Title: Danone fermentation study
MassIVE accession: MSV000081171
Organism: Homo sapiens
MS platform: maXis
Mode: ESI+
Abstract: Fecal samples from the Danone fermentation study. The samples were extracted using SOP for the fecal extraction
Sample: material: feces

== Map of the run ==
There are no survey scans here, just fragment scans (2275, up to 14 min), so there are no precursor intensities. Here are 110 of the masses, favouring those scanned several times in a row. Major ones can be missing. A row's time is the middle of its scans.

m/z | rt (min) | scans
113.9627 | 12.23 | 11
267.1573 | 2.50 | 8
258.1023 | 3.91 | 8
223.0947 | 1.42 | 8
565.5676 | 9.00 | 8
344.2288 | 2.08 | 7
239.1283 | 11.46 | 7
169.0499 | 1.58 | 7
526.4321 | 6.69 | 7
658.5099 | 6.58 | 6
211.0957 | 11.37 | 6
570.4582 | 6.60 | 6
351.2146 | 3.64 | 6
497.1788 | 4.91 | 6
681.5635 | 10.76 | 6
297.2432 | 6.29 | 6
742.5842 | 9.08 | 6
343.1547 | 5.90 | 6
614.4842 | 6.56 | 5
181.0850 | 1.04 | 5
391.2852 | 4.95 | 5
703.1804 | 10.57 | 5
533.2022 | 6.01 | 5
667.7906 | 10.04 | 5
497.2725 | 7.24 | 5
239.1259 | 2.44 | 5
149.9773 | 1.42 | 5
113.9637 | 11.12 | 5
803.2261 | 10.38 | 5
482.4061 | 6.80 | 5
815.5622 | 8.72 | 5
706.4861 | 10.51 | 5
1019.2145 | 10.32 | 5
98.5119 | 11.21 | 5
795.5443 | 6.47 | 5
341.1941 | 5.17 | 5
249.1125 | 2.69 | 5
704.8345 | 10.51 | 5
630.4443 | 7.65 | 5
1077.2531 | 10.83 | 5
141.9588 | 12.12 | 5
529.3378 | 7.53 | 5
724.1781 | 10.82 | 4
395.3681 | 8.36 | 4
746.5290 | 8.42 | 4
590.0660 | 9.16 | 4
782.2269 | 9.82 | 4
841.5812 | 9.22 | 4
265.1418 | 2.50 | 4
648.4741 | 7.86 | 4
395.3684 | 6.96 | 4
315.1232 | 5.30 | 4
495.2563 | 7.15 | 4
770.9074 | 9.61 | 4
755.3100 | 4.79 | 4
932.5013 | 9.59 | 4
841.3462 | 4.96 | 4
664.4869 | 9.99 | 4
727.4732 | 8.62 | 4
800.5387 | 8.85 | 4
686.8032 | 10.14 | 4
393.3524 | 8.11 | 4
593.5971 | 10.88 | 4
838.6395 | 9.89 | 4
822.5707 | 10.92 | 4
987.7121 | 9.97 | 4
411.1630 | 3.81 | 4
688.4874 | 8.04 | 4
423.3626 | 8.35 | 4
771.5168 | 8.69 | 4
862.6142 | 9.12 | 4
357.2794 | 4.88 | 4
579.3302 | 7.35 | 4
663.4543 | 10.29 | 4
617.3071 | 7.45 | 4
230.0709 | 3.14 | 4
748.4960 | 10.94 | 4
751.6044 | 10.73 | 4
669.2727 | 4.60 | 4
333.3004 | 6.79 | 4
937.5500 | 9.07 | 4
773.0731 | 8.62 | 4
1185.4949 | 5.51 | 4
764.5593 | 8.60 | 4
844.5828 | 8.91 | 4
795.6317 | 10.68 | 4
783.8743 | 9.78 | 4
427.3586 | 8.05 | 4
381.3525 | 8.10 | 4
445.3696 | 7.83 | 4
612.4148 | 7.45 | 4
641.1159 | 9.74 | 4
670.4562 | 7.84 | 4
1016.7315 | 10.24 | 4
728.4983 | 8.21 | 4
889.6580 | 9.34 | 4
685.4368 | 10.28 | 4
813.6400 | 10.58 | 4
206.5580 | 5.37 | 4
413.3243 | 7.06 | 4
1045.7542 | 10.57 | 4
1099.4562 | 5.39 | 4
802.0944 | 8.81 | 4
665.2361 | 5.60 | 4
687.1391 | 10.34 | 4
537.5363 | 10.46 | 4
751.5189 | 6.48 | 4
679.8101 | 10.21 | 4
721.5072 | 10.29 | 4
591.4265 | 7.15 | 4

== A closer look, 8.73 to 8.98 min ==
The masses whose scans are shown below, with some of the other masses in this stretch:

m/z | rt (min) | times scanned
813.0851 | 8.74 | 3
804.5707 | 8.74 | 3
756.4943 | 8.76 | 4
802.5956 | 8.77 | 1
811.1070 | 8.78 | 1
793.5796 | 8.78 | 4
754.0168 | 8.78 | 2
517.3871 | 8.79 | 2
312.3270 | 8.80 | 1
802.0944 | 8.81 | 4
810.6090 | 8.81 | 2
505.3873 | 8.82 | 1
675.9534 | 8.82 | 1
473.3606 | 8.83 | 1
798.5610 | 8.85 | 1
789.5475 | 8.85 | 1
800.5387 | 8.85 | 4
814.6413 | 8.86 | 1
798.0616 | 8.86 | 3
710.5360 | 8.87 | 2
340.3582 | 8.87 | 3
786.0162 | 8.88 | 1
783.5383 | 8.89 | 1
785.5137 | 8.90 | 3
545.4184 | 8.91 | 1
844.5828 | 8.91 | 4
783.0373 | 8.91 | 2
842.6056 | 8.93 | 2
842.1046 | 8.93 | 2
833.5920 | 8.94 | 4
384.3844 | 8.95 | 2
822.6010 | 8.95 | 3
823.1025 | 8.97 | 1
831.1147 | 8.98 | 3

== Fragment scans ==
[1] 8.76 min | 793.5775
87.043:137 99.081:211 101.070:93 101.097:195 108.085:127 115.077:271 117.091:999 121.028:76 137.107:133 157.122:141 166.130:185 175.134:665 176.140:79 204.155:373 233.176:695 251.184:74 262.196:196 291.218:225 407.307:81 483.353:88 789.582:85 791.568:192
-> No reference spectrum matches. No formula scored well. Low-mass fragments fit 157.122 C9H17O2+, 137.107 C8H13N2+, 117.091 C6H13O2+, 101.097 C6H13O+, 101.070 C4H9N2O+, 99.081 C6H11O+.

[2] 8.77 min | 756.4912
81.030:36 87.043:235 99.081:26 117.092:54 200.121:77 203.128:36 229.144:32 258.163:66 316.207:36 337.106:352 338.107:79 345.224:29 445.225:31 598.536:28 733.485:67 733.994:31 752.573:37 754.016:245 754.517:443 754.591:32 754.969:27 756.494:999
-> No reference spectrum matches. No formula scored well. Low-mass fragments fit 99.081 C6H11O+, 87.043 C4H7O2+.

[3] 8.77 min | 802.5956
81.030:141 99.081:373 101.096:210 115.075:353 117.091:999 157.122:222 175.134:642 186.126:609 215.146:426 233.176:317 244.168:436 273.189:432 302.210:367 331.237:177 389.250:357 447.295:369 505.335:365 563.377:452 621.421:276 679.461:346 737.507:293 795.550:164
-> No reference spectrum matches. No formula scored well. Low-mass fragments fit 157.122 C9H17O2+, 117.091 C6H13O2+, 99.081 C6H11O+.

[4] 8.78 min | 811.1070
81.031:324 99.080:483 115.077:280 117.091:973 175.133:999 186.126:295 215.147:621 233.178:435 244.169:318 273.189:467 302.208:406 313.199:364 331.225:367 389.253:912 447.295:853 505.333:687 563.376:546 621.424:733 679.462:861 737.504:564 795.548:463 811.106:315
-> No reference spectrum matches. No formula scored well. Low-mass fragments fit 117.091 C6H13O2+.

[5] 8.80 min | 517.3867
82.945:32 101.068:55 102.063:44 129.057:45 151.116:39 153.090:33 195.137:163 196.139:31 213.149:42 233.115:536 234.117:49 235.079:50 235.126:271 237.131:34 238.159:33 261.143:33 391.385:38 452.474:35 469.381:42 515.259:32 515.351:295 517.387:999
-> Likely formula C30H54O5 ([M+Na]+, ion C30H54NaO5+). A better scan would help confirm this.
Assigned peaks:
  517.387 precursor
  233.115 C12H18NaO3+
  213.149 C12H21O3+
  195.137 C12H19O2+
  153.090 C9H13O2+

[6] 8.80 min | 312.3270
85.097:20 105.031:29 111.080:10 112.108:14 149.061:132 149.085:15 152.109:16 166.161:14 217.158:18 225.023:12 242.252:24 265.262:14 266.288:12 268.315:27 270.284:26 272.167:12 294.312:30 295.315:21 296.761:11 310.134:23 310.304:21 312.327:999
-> Ion formula probably C20H42NO+. A better scan would help confirm this.

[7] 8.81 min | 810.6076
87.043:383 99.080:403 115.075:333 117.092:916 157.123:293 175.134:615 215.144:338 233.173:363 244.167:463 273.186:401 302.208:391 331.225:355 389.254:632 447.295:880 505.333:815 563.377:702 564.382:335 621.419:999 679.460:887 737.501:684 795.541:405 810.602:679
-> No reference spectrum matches. No formula scored well. Low-mass fragments fit 117.092 C6H13O2+, 87.043 C4H7O2+.

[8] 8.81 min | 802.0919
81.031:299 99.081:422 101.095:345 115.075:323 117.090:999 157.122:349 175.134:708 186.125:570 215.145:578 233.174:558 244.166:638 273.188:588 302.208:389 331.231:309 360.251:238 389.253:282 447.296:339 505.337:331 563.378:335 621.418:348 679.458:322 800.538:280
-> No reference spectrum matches. No formula scored well. Low-mass fragments fit 157.122 C9H17O2+, 99.081 C6H11O+.

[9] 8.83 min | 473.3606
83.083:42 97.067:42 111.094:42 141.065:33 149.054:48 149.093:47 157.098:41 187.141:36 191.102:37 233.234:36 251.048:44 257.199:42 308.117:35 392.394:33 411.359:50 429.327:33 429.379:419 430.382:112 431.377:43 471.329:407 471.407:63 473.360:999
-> Ion formula probably C30H49O4+. A better scan would help confirm this.

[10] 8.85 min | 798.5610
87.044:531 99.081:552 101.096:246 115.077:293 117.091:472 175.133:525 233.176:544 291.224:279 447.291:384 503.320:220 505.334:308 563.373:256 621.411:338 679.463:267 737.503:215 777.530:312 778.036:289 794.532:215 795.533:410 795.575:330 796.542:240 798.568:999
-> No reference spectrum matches. No formula scored well. Low-mass fragments fit 117.091 C6H13O2+, 99.081 C6H11O+, 87.044 C4H7O2+.

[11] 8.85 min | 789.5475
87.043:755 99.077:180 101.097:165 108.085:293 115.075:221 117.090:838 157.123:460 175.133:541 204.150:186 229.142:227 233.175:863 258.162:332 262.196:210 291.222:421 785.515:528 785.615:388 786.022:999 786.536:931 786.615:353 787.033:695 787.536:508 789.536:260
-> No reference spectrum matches. No formula scored well. Low-mass fragments fit 115.075 C6H11O2+, 101.097 C6H13O+, 87.043 C4H7O2+.

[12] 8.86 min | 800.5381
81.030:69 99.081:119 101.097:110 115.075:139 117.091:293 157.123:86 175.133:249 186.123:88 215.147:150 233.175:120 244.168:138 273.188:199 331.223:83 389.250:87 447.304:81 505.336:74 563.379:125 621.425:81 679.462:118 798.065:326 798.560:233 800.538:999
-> Ion formula probably C43H79NO10P+. A better scan would help confirm this.

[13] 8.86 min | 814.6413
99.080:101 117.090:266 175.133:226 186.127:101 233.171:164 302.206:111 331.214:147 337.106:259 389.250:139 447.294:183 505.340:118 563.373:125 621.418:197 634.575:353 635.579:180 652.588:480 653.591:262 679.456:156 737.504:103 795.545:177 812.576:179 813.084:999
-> Ion formula probably C46H88NO10+.

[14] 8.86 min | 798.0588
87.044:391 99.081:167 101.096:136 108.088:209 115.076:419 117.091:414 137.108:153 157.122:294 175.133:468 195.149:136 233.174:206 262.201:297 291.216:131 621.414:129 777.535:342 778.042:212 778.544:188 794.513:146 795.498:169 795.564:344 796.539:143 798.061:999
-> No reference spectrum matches. No formula scored well. Low-mass fragments fit 137.108 C8H13N2+, 117.091 C6H13O2+, 115.076 C6H11O2+, 101.096 C6H13O+, 99.081 C6H11O+, 87.044 C4H7O2+.

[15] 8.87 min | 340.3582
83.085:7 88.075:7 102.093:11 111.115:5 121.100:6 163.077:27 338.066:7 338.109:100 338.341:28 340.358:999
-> Ion formula probably C22H46NO+.

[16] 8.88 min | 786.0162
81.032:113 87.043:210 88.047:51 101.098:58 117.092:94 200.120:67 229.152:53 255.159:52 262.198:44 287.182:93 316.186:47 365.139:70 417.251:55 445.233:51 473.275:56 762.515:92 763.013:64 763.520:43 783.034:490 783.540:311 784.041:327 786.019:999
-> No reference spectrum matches. No formula scored well. Low-mass fragments fit 117.092 C6H13O2+, 87.043 C4H7O2+.

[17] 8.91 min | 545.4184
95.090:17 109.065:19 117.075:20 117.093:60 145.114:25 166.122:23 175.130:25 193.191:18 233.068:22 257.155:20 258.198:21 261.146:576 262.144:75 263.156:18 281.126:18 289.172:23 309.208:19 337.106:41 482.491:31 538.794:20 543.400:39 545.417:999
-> Ion formula probably C34H57O5+. A better scan would help confirm this.

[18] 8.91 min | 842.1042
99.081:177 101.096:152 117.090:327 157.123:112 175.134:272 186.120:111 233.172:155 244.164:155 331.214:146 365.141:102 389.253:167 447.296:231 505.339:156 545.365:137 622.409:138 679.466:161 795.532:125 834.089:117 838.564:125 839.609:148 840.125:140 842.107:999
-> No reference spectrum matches. No formula scored well. Low-mass fragments fit 157.123 C9H17O2+, 99.081 C6H11O+.

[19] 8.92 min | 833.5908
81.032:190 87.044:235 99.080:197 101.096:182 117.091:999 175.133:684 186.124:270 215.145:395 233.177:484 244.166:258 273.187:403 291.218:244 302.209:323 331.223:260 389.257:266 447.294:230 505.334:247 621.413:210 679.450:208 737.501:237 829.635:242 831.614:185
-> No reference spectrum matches. No formula scored well. Low-mass fragments fit 117.091 C6H13O2+, 101.096 C6H13O+, 87.044 C4H7O2+.

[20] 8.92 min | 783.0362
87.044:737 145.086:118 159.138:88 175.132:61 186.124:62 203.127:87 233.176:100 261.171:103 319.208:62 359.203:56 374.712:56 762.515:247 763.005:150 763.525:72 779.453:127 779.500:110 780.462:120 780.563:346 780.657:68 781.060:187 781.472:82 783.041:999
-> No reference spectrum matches. No formula scored well. Low-mass fragments fit 159.138 C9H19O2+, 145.086 C7H13O3+, 87.044 C4H7O2+.

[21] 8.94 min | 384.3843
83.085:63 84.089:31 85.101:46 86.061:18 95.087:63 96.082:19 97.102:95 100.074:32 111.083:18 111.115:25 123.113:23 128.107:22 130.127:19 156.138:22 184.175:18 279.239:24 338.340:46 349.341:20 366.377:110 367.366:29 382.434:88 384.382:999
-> Ion formula probably C24H50NO2+.

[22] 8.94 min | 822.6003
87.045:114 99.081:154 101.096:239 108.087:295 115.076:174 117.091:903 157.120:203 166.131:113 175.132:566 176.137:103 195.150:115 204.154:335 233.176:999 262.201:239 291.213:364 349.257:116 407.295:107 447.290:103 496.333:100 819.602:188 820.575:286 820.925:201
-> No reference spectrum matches. No formula scored well. Low-mass fragments fit 115.076 C6H11O2+, 99.081 C6H11O+.

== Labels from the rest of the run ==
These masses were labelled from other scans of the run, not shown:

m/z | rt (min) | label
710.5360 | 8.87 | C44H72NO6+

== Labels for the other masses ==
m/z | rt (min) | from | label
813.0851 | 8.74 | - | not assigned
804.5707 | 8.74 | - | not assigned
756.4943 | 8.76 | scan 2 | not assigned
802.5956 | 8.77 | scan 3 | not assigned
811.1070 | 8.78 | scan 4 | not assigned
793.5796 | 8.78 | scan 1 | not assigned
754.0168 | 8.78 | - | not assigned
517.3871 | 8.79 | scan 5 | probably C30H54O5 [M+Na]+
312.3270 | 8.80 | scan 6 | tentatively C20H42NO+
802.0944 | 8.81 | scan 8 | not assigned
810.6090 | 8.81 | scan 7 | not assigned
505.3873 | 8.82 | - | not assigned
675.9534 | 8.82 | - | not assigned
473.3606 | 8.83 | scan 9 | tentatively C30H49O4+
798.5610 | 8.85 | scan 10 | not assigned
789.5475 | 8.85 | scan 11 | not assigned
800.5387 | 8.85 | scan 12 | tentatively C43H79NO10P+
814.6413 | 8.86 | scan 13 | tentatively C46H88NO10+
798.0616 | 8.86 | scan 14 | not assigned
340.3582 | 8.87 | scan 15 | tentatively C22H46NO+
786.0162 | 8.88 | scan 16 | not assigned
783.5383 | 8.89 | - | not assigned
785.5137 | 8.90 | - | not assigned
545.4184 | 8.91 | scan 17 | tentatively C34H57O5+
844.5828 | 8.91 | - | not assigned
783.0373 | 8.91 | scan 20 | not assigned
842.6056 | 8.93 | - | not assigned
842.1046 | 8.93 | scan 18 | not assigned
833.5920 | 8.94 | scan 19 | not assigned
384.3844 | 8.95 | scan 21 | tentatively C24H50NO2+
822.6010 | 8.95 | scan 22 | not assigned
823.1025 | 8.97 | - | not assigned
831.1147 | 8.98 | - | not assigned